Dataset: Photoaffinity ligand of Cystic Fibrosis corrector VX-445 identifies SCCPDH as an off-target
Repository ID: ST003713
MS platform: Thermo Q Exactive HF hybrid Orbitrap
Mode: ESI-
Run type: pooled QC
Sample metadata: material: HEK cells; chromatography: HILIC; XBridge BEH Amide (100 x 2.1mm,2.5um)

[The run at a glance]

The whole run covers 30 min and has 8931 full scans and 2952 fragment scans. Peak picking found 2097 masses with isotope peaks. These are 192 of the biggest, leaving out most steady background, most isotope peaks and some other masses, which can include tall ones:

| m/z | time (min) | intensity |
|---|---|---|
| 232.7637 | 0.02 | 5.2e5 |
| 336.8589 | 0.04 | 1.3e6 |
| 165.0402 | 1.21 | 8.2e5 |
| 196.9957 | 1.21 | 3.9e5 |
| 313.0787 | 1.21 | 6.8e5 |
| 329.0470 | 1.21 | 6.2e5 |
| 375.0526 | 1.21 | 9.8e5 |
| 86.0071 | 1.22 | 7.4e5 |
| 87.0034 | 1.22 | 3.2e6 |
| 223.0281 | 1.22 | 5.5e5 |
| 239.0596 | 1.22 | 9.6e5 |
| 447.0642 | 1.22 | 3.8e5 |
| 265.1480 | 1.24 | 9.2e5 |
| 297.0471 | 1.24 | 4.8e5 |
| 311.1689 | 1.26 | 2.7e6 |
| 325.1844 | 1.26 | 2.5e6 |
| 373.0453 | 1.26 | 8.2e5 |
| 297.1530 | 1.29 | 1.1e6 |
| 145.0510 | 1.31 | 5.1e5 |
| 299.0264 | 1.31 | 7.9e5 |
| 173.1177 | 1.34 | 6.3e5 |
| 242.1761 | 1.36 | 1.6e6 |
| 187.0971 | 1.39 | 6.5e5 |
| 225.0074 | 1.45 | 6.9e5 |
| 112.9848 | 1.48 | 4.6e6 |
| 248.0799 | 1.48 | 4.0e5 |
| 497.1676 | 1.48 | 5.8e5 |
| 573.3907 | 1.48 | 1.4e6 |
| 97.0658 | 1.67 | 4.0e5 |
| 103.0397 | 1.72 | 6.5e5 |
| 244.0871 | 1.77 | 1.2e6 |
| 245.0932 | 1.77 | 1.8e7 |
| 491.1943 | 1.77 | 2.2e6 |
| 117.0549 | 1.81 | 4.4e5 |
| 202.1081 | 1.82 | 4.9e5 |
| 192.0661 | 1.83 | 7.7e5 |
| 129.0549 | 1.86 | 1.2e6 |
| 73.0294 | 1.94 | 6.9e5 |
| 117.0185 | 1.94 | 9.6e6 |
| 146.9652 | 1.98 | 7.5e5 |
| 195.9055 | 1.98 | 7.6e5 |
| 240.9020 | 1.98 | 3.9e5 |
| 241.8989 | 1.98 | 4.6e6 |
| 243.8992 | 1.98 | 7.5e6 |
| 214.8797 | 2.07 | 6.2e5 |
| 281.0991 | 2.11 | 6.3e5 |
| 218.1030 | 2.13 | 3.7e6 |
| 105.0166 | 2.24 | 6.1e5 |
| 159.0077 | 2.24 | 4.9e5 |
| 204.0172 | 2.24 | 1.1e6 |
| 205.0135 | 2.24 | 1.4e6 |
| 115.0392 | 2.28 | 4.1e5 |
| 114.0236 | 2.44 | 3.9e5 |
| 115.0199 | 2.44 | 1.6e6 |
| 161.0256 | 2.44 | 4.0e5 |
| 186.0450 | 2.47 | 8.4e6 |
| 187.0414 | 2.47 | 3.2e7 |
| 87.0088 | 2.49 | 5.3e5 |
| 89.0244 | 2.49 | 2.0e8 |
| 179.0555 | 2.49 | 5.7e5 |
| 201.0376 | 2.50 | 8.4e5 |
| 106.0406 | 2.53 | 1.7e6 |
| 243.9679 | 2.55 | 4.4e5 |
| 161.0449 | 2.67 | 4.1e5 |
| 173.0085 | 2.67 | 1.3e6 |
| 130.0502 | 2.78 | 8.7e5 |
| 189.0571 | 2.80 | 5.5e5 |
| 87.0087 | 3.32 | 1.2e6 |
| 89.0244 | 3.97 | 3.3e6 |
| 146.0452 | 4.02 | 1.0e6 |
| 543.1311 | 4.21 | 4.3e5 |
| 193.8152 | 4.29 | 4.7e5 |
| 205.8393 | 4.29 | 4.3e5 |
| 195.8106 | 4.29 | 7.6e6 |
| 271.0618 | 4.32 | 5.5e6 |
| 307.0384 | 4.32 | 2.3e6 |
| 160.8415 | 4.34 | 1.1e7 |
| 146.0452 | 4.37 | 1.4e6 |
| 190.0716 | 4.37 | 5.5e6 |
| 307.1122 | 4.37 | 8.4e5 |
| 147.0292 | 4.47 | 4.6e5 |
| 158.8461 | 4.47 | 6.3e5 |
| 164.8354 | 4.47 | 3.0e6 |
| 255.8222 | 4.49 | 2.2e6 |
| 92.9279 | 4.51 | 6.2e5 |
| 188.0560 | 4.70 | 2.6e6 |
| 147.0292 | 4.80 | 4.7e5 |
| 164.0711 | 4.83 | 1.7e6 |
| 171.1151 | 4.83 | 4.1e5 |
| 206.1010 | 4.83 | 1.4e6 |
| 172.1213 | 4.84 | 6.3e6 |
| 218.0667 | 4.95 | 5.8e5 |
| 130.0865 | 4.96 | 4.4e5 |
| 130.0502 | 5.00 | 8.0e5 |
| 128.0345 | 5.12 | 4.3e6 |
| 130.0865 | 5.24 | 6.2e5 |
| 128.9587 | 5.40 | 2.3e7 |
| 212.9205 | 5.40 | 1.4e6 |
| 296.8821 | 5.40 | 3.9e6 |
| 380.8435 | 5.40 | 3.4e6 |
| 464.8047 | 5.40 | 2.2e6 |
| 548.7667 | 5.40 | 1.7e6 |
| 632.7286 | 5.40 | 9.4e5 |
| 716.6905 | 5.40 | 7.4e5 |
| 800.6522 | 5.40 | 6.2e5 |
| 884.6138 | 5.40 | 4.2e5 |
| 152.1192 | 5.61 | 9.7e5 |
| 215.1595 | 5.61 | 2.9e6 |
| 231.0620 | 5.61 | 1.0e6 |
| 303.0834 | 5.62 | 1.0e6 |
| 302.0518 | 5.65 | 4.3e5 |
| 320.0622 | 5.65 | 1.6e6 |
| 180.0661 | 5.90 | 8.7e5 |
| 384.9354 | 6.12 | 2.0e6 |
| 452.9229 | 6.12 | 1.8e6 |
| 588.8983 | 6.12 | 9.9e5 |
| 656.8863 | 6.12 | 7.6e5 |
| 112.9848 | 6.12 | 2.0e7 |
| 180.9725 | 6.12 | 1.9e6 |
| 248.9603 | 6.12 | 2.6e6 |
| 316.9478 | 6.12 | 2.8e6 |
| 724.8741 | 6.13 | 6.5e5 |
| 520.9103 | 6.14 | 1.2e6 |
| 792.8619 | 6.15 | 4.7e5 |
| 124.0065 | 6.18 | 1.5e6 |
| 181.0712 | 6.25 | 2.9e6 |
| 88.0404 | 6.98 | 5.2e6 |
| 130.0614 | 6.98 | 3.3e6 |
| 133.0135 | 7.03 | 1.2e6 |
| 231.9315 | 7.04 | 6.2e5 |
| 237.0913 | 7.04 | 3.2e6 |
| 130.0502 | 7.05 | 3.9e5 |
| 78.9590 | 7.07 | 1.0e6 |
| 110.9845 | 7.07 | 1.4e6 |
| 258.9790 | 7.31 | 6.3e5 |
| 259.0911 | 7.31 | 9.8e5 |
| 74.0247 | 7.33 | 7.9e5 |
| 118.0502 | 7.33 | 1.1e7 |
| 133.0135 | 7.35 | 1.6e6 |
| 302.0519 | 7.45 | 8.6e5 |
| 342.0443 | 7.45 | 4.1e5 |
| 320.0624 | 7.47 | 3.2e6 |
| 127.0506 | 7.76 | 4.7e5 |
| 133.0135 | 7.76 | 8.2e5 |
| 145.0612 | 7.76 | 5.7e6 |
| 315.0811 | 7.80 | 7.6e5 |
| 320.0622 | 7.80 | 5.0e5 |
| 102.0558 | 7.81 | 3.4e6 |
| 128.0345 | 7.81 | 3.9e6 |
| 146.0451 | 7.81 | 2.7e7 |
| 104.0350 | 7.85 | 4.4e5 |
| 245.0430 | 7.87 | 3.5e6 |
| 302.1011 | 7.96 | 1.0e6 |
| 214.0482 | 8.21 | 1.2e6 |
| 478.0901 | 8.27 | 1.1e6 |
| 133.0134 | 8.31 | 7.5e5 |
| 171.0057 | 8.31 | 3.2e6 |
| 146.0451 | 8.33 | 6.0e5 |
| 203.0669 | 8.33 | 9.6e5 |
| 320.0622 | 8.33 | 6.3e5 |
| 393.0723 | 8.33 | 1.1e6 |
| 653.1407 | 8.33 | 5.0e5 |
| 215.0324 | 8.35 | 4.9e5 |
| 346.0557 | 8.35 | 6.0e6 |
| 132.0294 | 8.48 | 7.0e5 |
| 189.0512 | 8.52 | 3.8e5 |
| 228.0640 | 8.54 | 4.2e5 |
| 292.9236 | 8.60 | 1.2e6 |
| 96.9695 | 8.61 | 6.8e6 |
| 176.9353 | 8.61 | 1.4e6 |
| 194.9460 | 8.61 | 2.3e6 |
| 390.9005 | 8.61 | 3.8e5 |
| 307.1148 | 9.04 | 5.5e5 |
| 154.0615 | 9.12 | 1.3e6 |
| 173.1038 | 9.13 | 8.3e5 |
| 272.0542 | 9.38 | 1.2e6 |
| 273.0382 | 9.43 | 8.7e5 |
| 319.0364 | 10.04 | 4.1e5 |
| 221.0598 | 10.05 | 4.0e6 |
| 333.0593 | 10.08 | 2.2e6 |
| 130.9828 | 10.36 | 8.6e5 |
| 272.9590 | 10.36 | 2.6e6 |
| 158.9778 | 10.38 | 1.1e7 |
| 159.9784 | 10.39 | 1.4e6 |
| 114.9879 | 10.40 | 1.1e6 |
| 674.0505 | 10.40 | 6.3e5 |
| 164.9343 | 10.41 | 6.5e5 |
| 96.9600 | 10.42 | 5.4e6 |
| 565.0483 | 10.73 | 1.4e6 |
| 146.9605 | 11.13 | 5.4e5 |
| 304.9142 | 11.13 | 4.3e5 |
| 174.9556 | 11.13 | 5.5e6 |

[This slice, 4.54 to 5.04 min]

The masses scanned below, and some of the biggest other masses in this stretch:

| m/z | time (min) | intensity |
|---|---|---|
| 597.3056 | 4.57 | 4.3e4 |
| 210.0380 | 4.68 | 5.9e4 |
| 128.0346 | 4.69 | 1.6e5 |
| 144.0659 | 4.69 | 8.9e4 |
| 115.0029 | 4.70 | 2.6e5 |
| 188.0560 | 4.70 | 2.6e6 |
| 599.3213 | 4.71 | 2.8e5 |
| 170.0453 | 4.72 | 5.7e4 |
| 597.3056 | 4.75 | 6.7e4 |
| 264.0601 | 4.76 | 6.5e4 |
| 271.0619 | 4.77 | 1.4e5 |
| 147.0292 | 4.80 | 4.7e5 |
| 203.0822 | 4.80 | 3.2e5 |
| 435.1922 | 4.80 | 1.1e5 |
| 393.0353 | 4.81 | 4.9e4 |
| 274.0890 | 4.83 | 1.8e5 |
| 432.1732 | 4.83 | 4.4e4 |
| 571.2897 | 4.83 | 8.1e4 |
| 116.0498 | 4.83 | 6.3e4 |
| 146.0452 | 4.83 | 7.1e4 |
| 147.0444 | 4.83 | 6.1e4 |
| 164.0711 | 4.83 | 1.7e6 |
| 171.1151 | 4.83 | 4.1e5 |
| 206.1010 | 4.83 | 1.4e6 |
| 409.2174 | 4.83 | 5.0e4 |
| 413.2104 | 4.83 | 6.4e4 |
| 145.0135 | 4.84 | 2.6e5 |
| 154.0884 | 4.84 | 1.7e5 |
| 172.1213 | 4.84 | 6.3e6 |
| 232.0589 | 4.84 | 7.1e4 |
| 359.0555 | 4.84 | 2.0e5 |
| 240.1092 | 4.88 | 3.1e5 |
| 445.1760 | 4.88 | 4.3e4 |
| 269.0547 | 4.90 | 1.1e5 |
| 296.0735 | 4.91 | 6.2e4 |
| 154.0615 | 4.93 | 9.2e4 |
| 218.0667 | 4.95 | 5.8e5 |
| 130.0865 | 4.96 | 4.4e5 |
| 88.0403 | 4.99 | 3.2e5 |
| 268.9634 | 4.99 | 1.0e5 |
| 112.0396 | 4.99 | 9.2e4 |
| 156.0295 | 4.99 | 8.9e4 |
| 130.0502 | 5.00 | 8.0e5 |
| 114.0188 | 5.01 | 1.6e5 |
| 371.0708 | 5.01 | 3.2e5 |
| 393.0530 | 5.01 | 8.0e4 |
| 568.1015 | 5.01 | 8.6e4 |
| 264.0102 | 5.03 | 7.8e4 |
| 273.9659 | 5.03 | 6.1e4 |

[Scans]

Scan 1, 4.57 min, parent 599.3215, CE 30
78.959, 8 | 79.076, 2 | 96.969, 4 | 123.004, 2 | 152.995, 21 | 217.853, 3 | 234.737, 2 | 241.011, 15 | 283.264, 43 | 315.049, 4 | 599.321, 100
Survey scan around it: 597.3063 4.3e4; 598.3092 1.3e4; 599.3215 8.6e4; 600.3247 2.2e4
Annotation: [M-H]- of LPI 18:0, C27H53O12P (rule-based lipid annotation). Branching and the place of the chain on the backbone are not determined.
Fragment ions: 78.959 O3P- | 96.969 H2O4P- | 152.995 C3H6O5P- | 241.011 C6H10O8P- | 283.264 C18H35O2- | 599.321 precursor

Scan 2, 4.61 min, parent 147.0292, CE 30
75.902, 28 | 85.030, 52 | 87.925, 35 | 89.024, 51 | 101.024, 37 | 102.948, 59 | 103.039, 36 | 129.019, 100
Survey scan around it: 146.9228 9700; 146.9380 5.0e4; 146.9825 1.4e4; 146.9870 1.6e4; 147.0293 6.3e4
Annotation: Ion formula C5H7O5-; adduct and structure open. Estimated probability 0.91.
Fragment ions: 85.030 C4H5O2- (CH2O3 lost) | 89.024 C3H5O3- (C2H2O2 lost) | 101.024 C4H5O3- (CH2O2 lost) | 103.039 C4H7O3- (CO2 lost) | 129.019 C5H5O4- (H2O lost)

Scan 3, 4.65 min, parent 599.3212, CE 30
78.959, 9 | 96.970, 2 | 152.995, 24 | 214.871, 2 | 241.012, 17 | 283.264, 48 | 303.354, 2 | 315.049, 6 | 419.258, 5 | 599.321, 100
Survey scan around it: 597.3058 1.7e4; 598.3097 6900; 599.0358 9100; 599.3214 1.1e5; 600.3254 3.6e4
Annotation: Level 3: LPI 18:0 | C27H53O12P | [M-H]-. Branching and the place of the chain on the backbone are not determined.
Fragment ions: 78.959 O3P- | 96.970 H2O4P- | 152.995 C3H6O5P- | 283.264 C18H35O2- | 419.258 C21H40O6P- (C6H12O6 lost) | 599.321 precursor

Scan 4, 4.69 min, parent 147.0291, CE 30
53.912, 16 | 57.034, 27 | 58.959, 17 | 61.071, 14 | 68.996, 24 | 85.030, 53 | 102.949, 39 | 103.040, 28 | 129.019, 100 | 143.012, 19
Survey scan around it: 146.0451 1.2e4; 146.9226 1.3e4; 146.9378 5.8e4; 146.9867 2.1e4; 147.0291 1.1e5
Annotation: Ion formula C5H7O5-; adduct and structure open. Estimated probability 1.00.
Fragment ions: 57.034 C3H5O- (C2H2O4 lost) | 85.030 C4H5O2- (CH2O3 lost) | 103.040 C4H7O3- (CO2 lost) | 129.019 C5H5O4- (H2O lost)

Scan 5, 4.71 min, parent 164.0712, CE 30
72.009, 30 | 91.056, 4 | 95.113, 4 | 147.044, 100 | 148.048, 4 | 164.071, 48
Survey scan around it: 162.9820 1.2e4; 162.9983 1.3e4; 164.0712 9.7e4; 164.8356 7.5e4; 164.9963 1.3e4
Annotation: [M-H]- of C9H11NO2: Phenylalanine, NC(Cc1ccccc1)C(=O)O. Estimated probability 0.97. Class: Carboxylic acids and derivatives.
Fragment ions: 72.009 C2H2NO2- (C7H8 lost) | 91.056 C7H7- (piece *Cc1ccccc1) | 147.044 C9H7O2- (NH3 lost) | 164.071 precursor
Structure candidates for C9H11NO2 [M-H]-, most likely first: Phenylalanine, NC(Cc1ccccc1)C(=O)O: 97% | other: 3%

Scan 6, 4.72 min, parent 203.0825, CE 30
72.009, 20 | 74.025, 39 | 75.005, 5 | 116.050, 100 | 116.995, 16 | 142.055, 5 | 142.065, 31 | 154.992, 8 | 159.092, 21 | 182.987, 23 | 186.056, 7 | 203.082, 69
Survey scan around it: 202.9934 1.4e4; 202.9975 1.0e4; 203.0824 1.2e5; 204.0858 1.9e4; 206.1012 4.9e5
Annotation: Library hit: Tryptophan; C11H12N2O2; [M-H]-; NC(Cc1c[nH]c2ccccc12)C(=O)O. (Organoheterocyclic compounds > Indoles and derivatives).
Fragment ions: 72.009 C2H2NO2- (C9H9N lost) | 74.025 C2H4NO2- glycinate | 116.050 C8H6N- (piece *c1c[nH]c2ccccc12) | 142.065 C10H8N- (CH3NO2 lost) | 159.092 C10H11N2- (CO2 lost) | 186.056 C11H8NO2- (NH3 lost) | 203.082 precursor

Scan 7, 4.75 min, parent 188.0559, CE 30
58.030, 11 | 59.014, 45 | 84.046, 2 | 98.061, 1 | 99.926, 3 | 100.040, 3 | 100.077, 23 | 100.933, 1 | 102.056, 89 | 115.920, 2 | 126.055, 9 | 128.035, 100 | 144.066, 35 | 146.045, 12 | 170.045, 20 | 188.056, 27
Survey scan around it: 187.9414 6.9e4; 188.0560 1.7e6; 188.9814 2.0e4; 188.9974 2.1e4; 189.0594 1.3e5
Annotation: N-acetyl-dl-glutamic acid, C7H11NO5, [M-H]-, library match (level 2). SMILES C(=O)(O)C(CCC(=O)O)NC(C)=O Isomers are not excluded. (Carboxylic acids and derivatives).
Fragment ions: 58.030 C2H4NO- (C5H6O4 lost) | 59.014 C2H3O2- acetate or sugar cross-ring ion | 84.046 C4H6NO- (C3H4O4 lost) | 100.040 C4H6NO2- (C3H4O3 lost) | 100.077 C5H10NO- (C2O4 lost) | 102.056 C4H8NO2- (C3H2O3 lost) | 126.055 C6H8NO2- (CH2O3 lost) | 128.035 C5H6NO3- (piece *CC(NC(C)=O)C(=O)O) | 144.066 C6H10NO3- (CO2 lost) | 146.045 C5H8NO4- (C2H2O lost) | 170.045 C7H8NO4- (H2O lost) | 188.056 precursor

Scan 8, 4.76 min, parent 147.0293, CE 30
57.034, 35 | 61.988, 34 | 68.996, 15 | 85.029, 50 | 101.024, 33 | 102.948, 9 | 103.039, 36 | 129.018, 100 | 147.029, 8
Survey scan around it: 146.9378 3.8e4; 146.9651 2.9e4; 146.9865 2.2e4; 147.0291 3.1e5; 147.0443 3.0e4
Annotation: Ion formula C5H7O5-; adduct and structure open. Estimated probability 0.92. Class: Hydroxy acids and derivatives.
Fragment ions: 57.034 C3H5O- (C2H2O4 lost) | 85.029 C4H5O2- (CH2O3 lost) | 101.024 C4H5O3- (CH2O2 lost) | 103.039 C4H7O3- (CO2 lost) | 129.018 C5H5O4- (H2O lost) | 147.029 precursor

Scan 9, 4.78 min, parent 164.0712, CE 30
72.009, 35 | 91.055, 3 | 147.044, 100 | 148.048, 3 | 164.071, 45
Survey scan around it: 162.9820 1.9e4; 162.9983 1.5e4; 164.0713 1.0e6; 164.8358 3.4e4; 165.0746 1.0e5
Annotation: [M-H]- of C9H11NO2: Phenylalanine, NC(Cc1ccccc1)C(=O)O. Estimated probability 0.97. Class: Carboxylic acids and derivatives.
Fragment ions: 72.009 C2H2NO2- (C7H8 lost) | 147.044 C9H7O2- (NH3 lost) | 164.071 precursor
Structure candidates for C9H11NO2 [M-H]-, most likely first: Phenylalanine, NC(Cc1ccccc1)C(=O)O: 97% | other: 3%

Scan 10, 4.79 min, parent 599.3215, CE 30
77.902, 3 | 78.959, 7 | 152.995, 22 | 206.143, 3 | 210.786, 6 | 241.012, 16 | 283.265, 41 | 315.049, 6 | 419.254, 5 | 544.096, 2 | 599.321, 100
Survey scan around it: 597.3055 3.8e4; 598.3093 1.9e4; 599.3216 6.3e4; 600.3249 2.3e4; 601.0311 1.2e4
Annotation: lysophosphatidylinositol; LPI 18:0; C27H53O12P; [M-H]-.
Fragment ions: 78.959 O3P- | 152.995 C3H6O5P- | 283.265 C18H35O2- | 419.254 C21H40O6P- (C6H12O6 lost) | 599.321 precursor

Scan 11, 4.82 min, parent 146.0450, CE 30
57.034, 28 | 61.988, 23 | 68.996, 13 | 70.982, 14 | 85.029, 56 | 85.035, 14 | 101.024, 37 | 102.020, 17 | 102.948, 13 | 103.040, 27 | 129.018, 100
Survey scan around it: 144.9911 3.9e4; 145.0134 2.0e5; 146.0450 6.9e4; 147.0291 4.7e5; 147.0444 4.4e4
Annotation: Ion formula C5H8NO4-; adduct and structure open. Estimated probability 1.00.
Fragment ions: 57.034 C3H5O- (C2H3NO3 lost) | 85.029 C4H5O2- (CH3NO2 lost) | 101.024 C4H5O3- (CH3NO lost) | 102.020 C3H4NO3- (C2H4O lost) | 103.040 C4H7O3- (HNCO lost) | 129.018 C5H5O4- (NH3 lost)

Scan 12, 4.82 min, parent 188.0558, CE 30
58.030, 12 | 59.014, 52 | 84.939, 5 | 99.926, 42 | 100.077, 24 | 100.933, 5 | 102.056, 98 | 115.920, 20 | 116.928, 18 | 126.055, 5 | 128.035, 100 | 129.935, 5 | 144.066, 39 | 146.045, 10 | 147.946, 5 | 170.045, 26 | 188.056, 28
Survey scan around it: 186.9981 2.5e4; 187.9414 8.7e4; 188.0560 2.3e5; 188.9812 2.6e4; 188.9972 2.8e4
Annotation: Putatively N-acetyl-dl-glutamic acid (C7H11NO5, [M-H]-): CC(=O)NC(CCC(=O)O)C(=O)O Regioisomers cannot be ruled out by MS2. Compound class: Carboxylic acids and derivatives.
Fragment ions: 58.030 C2H4NO- (C5H6O4 lost) | 59.014 C2H3O2- acetate or sugar cross-ring ion | 100.077 C5H10NO- (C2O4 lost) | 102.056 C4H8NO2- (C3H2O3 lost) | 126.055 C6H8NO2- (CH2O3 lost) | 128.035 C5H6NO3- (piece *CC(NC(C)=O)C(=O)O) | 144.066 C6H10NO3- (CO2 lost) | 146.045 C5H8NO4- (C2H2O lost) | 170.045 C7H8NO4- (H2O lost) | 188.056 precursor

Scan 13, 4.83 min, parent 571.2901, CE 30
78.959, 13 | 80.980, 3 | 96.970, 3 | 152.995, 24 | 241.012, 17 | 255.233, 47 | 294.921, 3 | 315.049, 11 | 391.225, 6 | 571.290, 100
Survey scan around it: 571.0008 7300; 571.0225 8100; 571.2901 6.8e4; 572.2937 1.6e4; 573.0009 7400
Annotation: Fragments are those of a lysophosphatidylinositol. Mass fits LPI 16:0, C25H49O12P, as [M-H]-. Branching and the place of the chain on the backbone are not determined.
Fragment ions: 78.959 O3P- | 96.970 H2O4P- | 152.995 C3H6O5P- | 255.233 C16H31O2- | 315.049 C9H16O10P- | 391.225 C19H36O6P- (C6H12O6 lost) | 571.290 precursor

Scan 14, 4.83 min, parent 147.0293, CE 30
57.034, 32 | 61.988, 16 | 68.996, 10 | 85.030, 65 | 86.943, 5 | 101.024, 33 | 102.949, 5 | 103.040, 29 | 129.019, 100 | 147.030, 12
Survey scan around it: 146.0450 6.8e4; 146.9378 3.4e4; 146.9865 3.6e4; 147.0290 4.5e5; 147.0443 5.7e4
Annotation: Ion formula C5H7O5-; adduct and structure open. Estimated probability 0.92. Class: Hydroxy acids and derivatives.
Fragment ions: 57.034 C3H5O- (C2H2O4 lost) | 85.030 C4H5O2- (CH2O3 lost) | 101.024 C4H5O3- (CH2O2 lost) | 103.040 C4H7O3- (CO2 lost) | 129.019 C5H5O4- (H2O lost) | 147.030 precursor

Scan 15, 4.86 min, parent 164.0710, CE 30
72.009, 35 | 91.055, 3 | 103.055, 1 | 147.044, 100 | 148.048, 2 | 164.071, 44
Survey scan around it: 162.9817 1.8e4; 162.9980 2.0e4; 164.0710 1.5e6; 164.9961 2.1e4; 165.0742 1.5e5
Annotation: Ion formula C9H10NO2-; adduct and structure open. Estimated probability 1.00. Class: Carboxylic acids and derivatives.
Fragment ions: 72.009 C2H2NO2- (C7H8 lost) | 147.044 C9H7O2- (NH3 lost) | 164.071 precursor

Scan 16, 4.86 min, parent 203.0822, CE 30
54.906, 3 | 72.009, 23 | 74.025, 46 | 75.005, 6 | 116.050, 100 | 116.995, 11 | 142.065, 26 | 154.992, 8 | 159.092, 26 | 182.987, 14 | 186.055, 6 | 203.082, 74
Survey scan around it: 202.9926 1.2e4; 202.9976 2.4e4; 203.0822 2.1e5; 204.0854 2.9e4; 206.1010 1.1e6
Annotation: [M-H]-, C11H12N2O2, NC(Cc1c[nH]c2ccccc12)C(=O)O, Tryptophan [level 2]. Belongs to Organoheterocyclic compounds > Indoles and derivatives.
Fragment ions: 72.009 C2H2NO2- (C9H9N lost) | 74.025 C2H4NO2- glycinate | 116.050 C8H6N- (piece *c1c[nH]c2ccccc12) | 142.065 C10H8N- (CH3NO2 lost) | 159.092 C10H11N2- (CO2 lost) | 186.055 C11H8NO2- (NH3 lost) | 203.082 precursor

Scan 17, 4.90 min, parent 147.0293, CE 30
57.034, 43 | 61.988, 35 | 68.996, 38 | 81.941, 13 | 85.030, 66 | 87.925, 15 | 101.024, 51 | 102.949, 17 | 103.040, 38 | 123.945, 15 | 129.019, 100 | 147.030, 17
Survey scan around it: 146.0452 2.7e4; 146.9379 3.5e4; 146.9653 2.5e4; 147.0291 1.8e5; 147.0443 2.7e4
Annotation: Ion formula C5H7O5-; adduct and structure open. Estimated probability 0.92. Class: Hydroxy acids and derivatives.
Fragment ions: 57.034 C3H5O- (C2H2O4 lost) | 85.030 C4H5O2- (CH2O3 lost) | 101.024 C4H5O3- (CH2O2 lost) | 103.040 C4H7O3- (CO2 lost) | 129.019 C5H5O4- (H2O lost) | 147.030 precursor

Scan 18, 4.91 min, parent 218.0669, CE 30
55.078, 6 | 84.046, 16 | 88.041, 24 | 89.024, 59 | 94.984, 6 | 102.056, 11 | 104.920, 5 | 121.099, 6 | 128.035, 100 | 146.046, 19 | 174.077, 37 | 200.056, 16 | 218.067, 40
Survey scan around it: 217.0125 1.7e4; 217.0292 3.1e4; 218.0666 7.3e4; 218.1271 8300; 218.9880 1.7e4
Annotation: Ion formula C8H12NO6-; adduct and structure open. Estimated probability 0.98. Class: Carboxylic acids and derivatives.
Fragment ions: 84.046 C4H6NO- (C4H6O5 lost) | 88.041 C3H6NO2- (C5H6O4 lost) | 89.024 C3H5O3- (C5H7NO3 lost) | 102.056 C4H8NO2- (C4H4O4 lost) | 128.035 C5H6NO3- (C3H6O3 lost) | 146.046 C5H8NO4- (C3H4O2 lost) | 174.077 C7H12NO4- (CO2 lost) | 200.056 C8H10NO5- (H2O lost) | 218.067 precursor

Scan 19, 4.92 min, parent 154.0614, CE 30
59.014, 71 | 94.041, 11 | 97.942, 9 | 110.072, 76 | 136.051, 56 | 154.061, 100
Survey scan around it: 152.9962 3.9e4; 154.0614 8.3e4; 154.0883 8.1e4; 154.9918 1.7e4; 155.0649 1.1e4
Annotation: Ion formula C6H8N3O2-; adduct and structure open. Estimated probability 0.94. Class: Azoles.
Fragment ions: 59.014 C2H3O2- (C4H5N3 lost) | 94.041 C4H4N3- (C2H4O2 lost) | 110.072 C5H8N3- (CO2 lost) | 136.051 C6H6N3O- (H2O lost) | 154.061 precursor

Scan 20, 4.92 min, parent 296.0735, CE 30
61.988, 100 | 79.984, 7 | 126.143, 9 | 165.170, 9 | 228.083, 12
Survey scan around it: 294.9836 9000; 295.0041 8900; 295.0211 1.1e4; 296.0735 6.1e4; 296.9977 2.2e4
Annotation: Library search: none. Formula candidates: C10H19NO5PS- 0.28.

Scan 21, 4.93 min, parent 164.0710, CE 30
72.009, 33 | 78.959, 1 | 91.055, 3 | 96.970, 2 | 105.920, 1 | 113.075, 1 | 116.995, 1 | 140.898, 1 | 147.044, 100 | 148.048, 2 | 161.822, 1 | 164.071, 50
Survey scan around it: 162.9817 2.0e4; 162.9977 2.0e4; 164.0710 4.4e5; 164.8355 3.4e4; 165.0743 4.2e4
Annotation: Ion formula C9H10NO2-; adduct and structure open. Estimated probability 1.00. Class: Carboxylic acids and derivatives.
Fragment ions: 72.009 C2H2NO2- (C7H8 lost) | 147.044 C9H7O2- (NH3 lost) | 164.071 precursor

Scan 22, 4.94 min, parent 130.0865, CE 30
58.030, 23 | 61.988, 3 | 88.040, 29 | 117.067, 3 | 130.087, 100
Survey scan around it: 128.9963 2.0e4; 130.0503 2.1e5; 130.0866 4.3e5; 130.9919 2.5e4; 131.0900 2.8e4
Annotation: Ion formula C6H12NO2-; adduct and structure open. Estimated probability 0.98.
Fragment ions: 58.030 C2H4NO- (C4H8O lost) | 88.040 C3H6NO2- (C3H6 lost) | 130.087 precursor

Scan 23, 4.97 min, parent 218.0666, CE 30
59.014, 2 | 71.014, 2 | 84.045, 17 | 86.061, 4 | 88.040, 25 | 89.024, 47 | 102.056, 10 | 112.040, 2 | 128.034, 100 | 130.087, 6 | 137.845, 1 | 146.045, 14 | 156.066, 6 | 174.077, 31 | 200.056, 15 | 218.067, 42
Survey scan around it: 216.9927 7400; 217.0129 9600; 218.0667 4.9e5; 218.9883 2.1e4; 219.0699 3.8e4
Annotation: Ion formula C8H12NO6-; adduct and structure open. Estimated probability 0.98. Class: Carboxylic acids and derivatives.
Fragment ions: 84.045 C4H6NO- (C4H6O5 lost) | 88.040 C3H6NO2- (C5H6O4 lost) | 89.024 C3H5O3- (C5H7NO3 lost) | 102.056 C4H8NO2- (C4H4O4 lost) | 128.034 C5H6NO3- (C3H6O3 lost) | 130.087 C6H12NO2- (C2O4 lost) | 146.045 C5H8NO4- (C3H4O2 lost) | 156.066 C7H10NO3- (CH2O3 lost) | 174.077 C7H12NO4- (CO2 lost) | 200.056 C8H10NO5- (H2O lost) | 218.067 precursor

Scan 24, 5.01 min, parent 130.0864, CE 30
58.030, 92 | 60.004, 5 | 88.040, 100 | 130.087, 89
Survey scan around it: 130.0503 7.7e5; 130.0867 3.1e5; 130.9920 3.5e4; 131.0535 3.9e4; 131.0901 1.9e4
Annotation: Tentative composition C6H12NO2-. Estimated probability 0.89. The spectrum may be mixed.
Fragment ions: 58.030 C2H4NO- (C4H8O lost) | 88.040 C3H6NO2- (C3H6 lost) | 130.087 precursor

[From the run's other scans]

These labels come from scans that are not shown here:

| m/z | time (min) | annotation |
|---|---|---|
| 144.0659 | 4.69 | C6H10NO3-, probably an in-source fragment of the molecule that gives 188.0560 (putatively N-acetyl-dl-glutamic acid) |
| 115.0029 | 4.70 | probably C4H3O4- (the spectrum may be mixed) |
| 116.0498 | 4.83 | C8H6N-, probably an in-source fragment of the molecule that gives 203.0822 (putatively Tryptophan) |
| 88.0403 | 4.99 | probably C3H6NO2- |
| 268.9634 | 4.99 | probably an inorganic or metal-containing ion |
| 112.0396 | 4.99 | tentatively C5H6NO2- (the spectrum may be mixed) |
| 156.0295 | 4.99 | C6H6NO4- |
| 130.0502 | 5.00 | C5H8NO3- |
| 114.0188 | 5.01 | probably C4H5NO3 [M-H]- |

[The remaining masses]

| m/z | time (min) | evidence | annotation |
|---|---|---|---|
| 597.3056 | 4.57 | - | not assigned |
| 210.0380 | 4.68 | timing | probably [M+Na-2H]- of the molecule that gives 188.0560 (putatively N-acetyl-dl-glutamic acid) |
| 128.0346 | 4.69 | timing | probably an in-source fragment of the molecule that gives 188.0560 (putatively N-acetyl-dl-glutamic acid) |
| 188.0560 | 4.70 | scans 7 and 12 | putatively N-acetyl-dl-glutamic acid, C7H11NO5 [M-H]- |
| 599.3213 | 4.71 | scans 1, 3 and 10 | LPI 18:0, C27H53O12P [M-H]- |
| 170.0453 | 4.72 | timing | probably [M-H-H2O]- of the molecule that gives 188.0560 (putatively N-acetyl-dl-glutamic acid) |
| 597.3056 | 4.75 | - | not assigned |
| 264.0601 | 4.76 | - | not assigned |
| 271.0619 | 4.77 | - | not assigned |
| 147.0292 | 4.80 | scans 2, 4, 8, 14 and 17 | C5H7O5- |
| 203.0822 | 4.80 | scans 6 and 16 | putatively Tryptophan, C11H12N2O2 [M-H]- |
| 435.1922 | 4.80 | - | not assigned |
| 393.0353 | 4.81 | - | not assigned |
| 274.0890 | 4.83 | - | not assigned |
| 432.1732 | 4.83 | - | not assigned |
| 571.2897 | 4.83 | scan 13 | LPI 16:0, C25H49O12P [M-H]- |
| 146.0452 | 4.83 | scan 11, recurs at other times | C5H8NO4- (perhaps background, or a peak's tail) |
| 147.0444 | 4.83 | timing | probably an in-source fragment of the molecule that gives 164.0711 (Phenylalanine) |
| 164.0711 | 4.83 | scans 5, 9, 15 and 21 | Phenylalanine, C9H11NO2 [M-H]- |
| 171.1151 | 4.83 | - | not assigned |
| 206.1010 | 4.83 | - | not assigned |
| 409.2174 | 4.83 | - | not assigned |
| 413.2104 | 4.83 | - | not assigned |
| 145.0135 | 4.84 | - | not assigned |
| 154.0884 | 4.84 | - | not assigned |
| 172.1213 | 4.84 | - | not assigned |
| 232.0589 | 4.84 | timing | probably [M-H+HCOONa]- of the molecule that gives 164.0711 (Phenylalanine) |
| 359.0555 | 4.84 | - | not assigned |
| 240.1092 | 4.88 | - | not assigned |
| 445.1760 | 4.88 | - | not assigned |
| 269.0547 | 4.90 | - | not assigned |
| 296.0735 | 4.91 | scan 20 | not assigned |
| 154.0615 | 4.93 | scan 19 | C6H8N3O2- |
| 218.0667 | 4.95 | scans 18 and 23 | C8H12NO6- |
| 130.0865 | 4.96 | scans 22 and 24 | C6H12NO2- |
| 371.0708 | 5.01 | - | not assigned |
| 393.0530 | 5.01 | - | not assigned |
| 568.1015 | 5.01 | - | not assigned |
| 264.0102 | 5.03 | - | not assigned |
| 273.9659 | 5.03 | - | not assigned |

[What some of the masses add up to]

- At 4.70 min, 5 masses probably come from one molecule, putatively N-acetyl-dl-glutamic acid (C7H11NO5): 188.0560 [M-H]-, 210.0380 [M+Na-2H]-, 170.0453 [M-H-H2O]-, 128.0346 fragment and 144.0659 fragment.
- At 4.80 min, 2 masses probably come from one molecule, putatively Tryptophan (C11H12N2O2): 203.0822 [M-H]- and 116.0498 fragment.
- At 4.83 min, 3 masses probably come from one molecule, Phenylalanine (C9H11NO2): 164.0711 [M-H]-, 232.0589 [M-H+HCOONa]- and 147.0444 fragment.